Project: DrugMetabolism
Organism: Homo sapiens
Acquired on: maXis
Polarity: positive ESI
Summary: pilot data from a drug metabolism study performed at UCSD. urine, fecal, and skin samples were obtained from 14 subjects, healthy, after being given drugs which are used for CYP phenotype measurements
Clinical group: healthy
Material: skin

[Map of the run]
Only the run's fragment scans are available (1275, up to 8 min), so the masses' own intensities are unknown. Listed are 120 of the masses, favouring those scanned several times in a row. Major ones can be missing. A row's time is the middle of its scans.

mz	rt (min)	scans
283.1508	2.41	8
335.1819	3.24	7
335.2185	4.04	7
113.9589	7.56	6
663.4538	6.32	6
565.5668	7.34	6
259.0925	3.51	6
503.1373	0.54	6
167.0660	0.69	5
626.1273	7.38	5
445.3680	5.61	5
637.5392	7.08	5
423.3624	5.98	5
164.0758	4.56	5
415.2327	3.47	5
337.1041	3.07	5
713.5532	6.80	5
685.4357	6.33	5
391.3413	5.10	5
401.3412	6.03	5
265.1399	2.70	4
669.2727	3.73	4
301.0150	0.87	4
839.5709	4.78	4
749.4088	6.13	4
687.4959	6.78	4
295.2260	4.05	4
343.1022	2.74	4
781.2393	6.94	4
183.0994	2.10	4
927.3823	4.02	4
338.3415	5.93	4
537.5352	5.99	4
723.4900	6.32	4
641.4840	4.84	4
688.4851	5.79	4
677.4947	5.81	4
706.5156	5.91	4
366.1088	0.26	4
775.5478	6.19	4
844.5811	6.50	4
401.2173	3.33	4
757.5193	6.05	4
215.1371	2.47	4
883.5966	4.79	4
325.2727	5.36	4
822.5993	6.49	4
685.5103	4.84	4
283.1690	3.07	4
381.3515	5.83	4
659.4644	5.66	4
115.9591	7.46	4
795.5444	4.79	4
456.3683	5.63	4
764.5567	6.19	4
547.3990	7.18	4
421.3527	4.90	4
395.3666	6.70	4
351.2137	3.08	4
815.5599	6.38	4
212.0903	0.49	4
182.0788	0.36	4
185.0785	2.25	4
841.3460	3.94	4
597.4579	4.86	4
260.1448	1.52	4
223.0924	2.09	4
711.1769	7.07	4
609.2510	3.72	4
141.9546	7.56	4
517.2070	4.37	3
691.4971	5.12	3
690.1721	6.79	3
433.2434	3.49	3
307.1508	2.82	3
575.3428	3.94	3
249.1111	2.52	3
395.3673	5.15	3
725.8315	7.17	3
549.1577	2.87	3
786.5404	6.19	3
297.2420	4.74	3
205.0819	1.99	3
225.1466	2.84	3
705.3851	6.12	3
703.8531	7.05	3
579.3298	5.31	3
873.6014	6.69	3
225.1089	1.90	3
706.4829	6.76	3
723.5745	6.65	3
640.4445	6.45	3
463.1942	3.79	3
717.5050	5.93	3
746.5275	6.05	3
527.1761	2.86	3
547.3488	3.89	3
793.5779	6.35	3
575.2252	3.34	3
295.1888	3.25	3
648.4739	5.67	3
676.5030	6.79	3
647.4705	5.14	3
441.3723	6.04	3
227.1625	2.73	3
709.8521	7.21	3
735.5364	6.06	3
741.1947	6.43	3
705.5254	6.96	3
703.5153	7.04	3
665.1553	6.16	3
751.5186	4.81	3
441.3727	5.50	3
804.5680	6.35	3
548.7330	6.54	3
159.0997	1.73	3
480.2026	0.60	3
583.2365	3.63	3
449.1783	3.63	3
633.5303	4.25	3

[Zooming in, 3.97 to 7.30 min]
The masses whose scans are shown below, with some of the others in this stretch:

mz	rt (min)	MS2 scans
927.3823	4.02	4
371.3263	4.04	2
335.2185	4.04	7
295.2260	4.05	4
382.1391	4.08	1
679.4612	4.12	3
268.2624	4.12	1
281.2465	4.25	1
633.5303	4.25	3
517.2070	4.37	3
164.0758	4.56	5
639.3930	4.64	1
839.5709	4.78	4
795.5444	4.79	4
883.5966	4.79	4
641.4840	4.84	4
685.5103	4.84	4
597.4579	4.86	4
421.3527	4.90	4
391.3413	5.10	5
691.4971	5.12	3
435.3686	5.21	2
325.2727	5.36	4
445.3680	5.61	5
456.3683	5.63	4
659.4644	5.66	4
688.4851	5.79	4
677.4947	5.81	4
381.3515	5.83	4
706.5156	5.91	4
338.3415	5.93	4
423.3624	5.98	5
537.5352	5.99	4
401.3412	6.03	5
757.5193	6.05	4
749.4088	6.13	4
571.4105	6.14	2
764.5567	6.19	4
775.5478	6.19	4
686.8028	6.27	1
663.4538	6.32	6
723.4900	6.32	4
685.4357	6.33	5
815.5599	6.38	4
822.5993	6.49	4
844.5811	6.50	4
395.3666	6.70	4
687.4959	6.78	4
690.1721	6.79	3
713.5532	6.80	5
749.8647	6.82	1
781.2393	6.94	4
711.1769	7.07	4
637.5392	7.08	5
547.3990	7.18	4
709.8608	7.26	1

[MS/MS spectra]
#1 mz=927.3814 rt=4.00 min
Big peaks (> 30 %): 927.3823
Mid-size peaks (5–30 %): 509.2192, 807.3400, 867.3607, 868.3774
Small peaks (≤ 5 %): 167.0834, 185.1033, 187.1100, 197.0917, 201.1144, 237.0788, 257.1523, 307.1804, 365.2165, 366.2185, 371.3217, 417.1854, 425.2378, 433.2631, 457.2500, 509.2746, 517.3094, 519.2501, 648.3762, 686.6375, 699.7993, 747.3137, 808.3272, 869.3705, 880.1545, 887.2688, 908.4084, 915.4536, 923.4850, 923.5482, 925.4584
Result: Neutral losses: C2H4O2 to 867.3607, C6H12O6 to 747.3137. No formula scored well. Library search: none.

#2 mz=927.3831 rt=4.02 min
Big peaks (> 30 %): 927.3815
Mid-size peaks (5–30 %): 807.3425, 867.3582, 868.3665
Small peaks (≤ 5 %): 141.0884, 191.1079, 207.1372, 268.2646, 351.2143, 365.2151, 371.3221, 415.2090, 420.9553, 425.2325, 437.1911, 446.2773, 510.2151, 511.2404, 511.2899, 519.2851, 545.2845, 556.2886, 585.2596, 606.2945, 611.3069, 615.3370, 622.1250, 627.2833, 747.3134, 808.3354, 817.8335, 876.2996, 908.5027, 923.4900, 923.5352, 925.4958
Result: Neutral losses: C2H4O2 to 867.3582, C6H12O6 to 747.3134. No formula scored well. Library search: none.

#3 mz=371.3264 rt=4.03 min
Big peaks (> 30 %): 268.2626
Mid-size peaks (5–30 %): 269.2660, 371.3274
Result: Tentative composition C21H43N2O3+. Estimated probability 0.77.
Annotated peaks: 268.2626 C17H34NO+ loss of C4H9NO2; 371.3274 precursor

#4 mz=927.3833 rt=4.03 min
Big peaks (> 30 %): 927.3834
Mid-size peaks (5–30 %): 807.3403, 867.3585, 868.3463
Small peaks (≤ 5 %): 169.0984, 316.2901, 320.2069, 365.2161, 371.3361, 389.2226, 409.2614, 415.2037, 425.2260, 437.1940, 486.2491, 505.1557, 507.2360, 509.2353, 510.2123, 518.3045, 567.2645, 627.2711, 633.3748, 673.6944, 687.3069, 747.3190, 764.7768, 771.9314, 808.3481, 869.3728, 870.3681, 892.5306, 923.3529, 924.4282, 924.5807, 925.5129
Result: Neutral losses: C2H4O2 to 867.3585, C6H12O6 to 747.3190. No formula scored well. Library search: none.

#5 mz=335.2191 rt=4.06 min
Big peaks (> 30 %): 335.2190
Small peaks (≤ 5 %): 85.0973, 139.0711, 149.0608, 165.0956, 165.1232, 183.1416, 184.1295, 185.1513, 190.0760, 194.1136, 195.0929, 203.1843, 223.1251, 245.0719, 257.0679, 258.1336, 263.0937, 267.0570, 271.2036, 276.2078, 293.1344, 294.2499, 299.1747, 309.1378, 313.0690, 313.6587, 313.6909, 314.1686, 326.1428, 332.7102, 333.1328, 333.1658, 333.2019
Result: Tentative composition C18H32NaO4+. This scan alone may not settle the call.

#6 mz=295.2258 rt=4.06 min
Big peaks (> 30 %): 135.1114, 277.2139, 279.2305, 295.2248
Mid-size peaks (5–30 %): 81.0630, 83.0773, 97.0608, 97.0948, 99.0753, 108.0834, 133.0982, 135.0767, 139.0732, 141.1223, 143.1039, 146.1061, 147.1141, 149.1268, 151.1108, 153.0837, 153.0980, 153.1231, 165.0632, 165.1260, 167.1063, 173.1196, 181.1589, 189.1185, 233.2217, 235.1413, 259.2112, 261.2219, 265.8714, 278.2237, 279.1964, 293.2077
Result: Composition C18H31O3+; not identified further.

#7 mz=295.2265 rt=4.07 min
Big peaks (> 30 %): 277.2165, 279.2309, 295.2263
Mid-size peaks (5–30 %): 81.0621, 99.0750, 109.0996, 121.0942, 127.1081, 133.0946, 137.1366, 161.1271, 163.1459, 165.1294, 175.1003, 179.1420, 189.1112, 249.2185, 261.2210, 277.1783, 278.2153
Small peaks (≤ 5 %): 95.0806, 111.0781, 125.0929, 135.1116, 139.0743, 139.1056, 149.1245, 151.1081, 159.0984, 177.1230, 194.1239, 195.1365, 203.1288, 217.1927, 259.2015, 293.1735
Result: Composition C18H31O3+; not identified further.

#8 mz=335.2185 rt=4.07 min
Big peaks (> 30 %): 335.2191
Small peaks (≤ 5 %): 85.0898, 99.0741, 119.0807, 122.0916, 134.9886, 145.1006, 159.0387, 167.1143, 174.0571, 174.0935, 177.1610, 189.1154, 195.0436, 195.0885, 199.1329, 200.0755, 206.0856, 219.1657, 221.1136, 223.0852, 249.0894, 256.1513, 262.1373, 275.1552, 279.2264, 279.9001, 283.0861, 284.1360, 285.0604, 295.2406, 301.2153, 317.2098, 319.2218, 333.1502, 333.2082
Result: Tentative composition C18H32NaO4+. This scan alone may not settle the call.

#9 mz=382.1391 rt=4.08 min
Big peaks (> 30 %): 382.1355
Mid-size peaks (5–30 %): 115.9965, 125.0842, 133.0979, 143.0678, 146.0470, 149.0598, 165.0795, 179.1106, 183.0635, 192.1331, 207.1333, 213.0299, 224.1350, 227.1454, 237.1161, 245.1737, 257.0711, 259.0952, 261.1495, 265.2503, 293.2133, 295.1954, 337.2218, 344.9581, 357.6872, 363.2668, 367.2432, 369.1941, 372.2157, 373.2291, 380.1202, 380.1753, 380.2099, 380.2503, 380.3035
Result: Candidate ion formulas, none certain: C20H20N3O5+ 0.08. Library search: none.

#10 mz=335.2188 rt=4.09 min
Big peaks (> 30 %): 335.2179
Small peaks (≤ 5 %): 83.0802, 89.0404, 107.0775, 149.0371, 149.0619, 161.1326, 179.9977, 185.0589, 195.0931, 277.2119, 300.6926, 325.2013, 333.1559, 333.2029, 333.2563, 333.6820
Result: Tentative composition C18H32NaO4+. This scan alone may not settle the call.

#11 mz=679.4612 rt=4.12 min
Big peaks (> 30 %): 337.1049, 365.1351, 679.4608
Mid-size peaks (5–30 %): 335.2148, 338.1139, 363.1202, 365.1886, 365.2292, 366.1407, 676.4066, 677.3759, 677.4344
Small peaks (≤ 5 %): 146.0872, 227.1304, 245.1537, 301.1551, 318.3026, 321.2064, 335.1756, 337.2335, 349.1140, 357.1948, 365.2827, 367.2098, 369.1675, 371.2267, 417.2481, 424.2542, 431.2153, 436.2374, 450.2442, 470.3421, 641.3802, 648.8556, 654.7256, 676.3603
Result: Tentative composition C33H68NaO12+. This ion alone may not settle the call.

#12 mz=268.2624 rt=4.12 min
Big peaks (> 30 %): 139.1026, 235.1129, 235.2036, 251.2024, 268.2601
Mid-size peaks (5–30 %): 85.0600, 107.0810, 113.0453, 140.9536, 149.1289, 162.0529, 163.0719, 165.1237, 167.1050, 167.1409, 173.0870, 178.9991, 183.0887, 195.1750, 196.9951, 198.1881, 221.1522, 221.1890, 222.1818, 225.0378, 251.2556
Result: Tentative composition C17H34NO+. This ion alone may not settle the call.

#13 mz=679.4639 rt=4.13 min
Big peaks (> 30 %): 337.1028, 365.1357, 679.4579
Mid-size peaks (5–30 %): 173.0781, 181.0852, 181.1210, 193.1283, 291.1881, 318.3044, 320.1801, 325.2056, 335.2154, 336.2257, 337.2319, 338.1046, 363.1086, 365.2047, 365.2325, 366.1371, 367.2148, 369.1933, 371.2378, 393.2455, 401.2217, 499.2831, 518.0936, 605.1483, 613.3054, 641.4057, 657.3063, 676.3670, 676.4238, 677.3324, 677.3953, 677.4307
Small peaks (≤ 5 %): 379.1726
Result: Tentative composition C33H68NaO12+. This ion alone may not settle the call.

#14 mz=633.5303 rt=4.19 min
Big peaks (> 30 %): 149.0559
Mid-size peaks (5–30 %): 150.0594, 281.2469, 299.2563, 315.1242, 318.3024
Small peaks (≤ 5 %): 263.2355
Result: Tentative composition C36H73O8+. Some main peaks are unassigned, so the spectrum may be mixed.

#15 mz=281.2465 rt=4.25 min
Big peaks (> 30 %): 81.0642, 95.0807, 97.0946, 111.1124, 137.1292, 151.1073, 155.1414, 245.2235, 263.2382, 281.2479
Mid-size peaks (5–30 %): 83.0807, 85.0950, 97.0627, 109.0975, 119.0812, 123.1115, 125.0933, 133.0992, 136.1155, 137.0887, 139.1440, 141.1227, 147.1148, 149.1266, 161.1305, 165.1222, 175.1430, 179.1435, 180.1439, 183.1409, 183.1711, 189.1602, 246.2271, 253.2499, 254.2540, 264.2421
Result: Tentative composition C18H33O2+. Some main peaks are unassigned, so the spectrum may be mixed.

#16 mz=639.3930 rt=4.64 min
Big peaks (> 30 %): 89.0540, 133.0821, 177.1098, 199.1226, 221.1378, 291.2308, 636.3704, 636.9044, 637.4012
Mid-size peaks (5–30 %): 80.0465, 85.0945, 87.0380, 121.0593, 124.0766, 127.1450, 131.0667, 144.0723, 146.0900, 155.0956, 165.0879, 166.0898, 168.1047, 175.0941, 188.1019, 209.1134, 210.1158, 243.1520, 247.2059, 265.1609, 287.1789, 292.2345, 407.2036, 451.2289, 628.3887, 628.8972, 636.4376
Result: Low-mass fragments fit 146.0900 C5H12N3O2+, 124.0766 C7H10NO+. No formula scored well. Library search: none.

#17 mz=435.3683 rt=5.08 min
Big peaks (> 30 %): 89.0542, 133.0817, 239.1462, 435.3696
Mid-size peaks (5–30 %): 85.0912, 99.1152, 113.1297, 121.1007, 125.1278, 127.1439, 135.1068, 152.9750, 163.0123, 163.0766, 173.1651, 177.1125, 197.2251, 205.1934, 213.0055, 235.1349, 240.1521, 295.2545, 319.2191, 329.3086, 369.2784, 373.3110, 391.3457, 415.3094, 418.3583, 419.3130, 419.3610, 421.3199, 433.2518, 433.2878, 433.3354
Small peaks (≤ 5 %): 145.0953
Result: Tentatively CCCCCCCCCCCCCCOCCOCCOCCOCCOCCO or a related isomer (C24H50O6, [M+H]+).

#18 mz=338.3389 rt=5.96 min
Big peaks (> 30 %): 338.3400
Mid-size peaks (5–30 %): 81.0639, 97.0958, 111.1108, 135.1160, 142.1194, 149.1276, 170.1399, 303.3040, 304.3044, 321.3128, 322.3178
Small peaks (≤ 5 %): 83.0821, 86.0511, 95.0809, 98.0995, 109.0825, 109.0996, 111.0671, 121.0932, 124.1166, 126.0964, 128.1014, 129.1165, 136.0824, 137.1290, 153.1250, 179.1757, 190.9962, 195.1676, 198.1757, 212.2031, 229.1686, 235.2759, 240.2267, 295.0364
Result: A weak lead: FA 22:1 amide, C22H43NO, [M+H]+.

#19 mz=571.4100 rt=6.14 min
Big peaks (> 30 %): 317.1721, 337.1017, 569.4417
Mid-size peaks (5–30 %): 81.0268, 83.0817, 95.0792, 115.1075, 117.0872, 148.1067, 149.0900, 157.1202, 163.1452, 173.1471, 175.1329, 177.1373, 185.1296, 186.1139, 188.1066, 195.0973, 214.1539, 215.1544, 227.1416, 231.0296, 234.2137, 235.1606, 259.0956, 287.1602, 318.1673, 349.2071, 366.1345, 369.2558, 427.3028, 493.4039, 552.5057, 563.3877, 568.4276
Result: Low-mass fragments fit 149.0900 C5H13N2O3+. No formula scored well. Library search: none.

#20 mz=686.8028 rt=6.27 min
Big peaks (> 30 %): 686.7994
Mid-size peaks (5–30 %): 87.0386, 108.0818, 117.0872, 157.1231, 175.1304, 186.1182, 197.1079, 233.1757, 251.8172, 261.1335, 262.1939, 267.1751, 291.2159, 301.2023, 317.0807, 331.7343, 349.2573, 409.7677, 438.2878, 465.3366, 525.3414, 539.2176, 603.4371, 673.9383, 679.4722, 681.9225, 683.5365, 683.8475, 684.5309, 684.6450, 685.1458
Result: Low-mass fragments fit 157.1231 C9H17O2+, 108.0818 C7H10N+. No formula scored well. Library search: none.

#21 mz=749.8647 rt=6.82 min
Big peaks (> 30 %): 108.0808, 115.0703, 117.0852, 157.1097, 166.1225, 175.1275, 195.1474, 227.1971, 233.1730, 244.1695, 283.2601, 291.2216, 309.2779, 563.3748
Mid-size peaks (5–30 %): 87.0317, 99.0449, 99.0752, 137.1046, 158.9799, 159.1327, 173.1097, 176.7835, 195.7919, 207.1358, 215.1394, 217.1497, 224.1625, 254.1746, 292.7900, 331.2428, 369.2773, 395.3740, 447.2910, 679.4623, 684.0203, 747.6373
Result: Low-mass fragments fit 108.0808 C7H10N+, 99.0449 C5H7O2+. No formula scored well. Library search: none.

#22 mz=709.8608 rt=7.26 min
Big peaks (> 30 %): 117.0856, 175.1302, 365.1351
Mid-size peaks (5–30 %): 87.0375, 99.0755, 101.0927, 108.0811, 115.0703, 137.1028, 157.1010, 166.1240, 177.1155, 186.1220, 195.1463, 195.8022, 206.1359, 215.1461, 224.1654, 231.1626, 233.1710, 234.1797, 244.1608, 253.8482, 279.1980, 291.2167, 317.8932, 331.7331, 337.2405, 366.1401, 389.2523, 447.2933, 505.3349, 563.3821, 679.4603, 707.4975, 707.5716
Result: Low-mass fragments fit 157.1010 C12H13+, 108.0811 C7H10N+. No formula scored well. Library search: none.

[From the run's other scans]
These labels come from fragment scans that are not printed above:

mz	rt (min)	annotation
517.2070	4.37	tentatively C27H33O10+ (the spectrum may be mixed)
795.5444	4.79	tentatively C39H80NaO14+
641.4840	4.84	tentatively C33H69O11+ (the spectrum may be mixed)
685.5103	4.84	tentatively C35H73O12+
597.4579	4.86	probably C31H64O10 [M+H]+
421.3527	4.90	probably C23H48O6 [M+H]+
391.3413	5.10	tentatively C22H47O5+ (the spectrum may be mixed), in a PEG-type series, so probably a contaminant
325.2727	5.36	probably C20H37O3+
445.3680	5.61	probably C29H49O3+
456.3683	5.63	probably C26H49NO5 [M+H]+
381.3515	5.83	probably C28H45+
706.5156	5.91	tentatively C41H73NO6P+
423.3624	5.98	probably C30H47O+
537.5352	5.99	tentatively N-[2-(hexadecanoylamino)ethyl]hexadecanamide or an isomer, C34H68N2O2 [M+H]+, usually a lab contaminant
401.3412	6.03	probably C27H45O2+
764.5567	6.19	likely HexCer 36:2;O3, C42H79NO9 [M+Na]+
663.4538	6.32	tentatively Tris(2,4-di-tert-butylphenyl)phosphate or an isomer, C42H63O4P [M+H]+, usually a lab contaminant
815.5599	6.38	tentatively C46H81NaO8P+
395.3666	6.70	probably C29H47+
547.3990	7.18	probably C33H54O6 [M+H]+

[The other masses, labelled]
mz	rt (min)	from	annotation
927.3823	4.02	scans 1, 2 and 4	unknown
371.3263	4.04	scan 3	tentatively C21H43N2O3+
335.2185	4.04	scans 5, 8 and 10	tentatively C18H32NaO4+
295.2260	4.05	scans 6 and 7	probably C18H31O3+
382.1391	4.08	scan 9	unknown
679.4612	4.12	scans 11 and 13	tentatively C33H68NaO12+
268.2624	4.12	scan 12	tentatively C17H34NO+
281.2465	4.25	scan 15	tentatively C18H33O2+ (the spectrum may be mixed)
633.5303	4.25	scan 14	tentatively C36H73O8+ (the spectrum may be mixed)
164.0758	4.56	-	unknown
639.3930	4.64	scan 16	unknown
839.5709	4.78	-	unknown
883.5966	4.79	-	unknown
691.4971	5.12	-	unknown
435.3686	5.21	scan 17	tentatively CCCCCCCCCCCCCCOCCOCCOCCOCCOCCO or an isomer, C24H50O6 [M+H]+, usually a lab contaminant
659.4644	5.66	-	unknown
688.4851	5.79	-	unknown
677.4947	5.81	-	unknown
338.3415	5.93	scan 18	tentatively FA 22:1 amide, C22H43NO [M+H]+, usually a lab contaminant
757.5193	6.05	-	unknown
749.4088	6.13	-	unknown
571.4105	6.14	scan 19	unknown
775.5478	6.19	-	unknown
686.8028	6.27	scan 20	unknown
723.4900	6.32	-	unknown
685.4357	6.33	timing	probably [M+Na]+ of the molecule that gives 663.4538 (tentatively Tris(2,4-di-tert-butylphenyl)phosphate or an isomer), usually a lab contaminant
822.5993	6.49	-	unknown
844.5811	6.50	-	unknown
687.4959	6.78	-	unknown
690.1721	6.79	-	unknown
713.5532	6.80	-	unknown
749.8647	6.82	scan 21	unknown
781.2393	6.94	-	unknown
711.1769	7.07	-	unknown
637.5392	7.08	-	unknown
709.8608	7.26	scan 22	unknown

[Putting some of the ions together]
- At 6.32 min, 2 masses probably come from one molecule, tentatively Tris(2,4-di-tert-butylphenyl)phosphate or an isomer (C42H63O4P), usually a lab contaminant: 663.4538 [M+H]+ and 685.4357 [M+Na]+.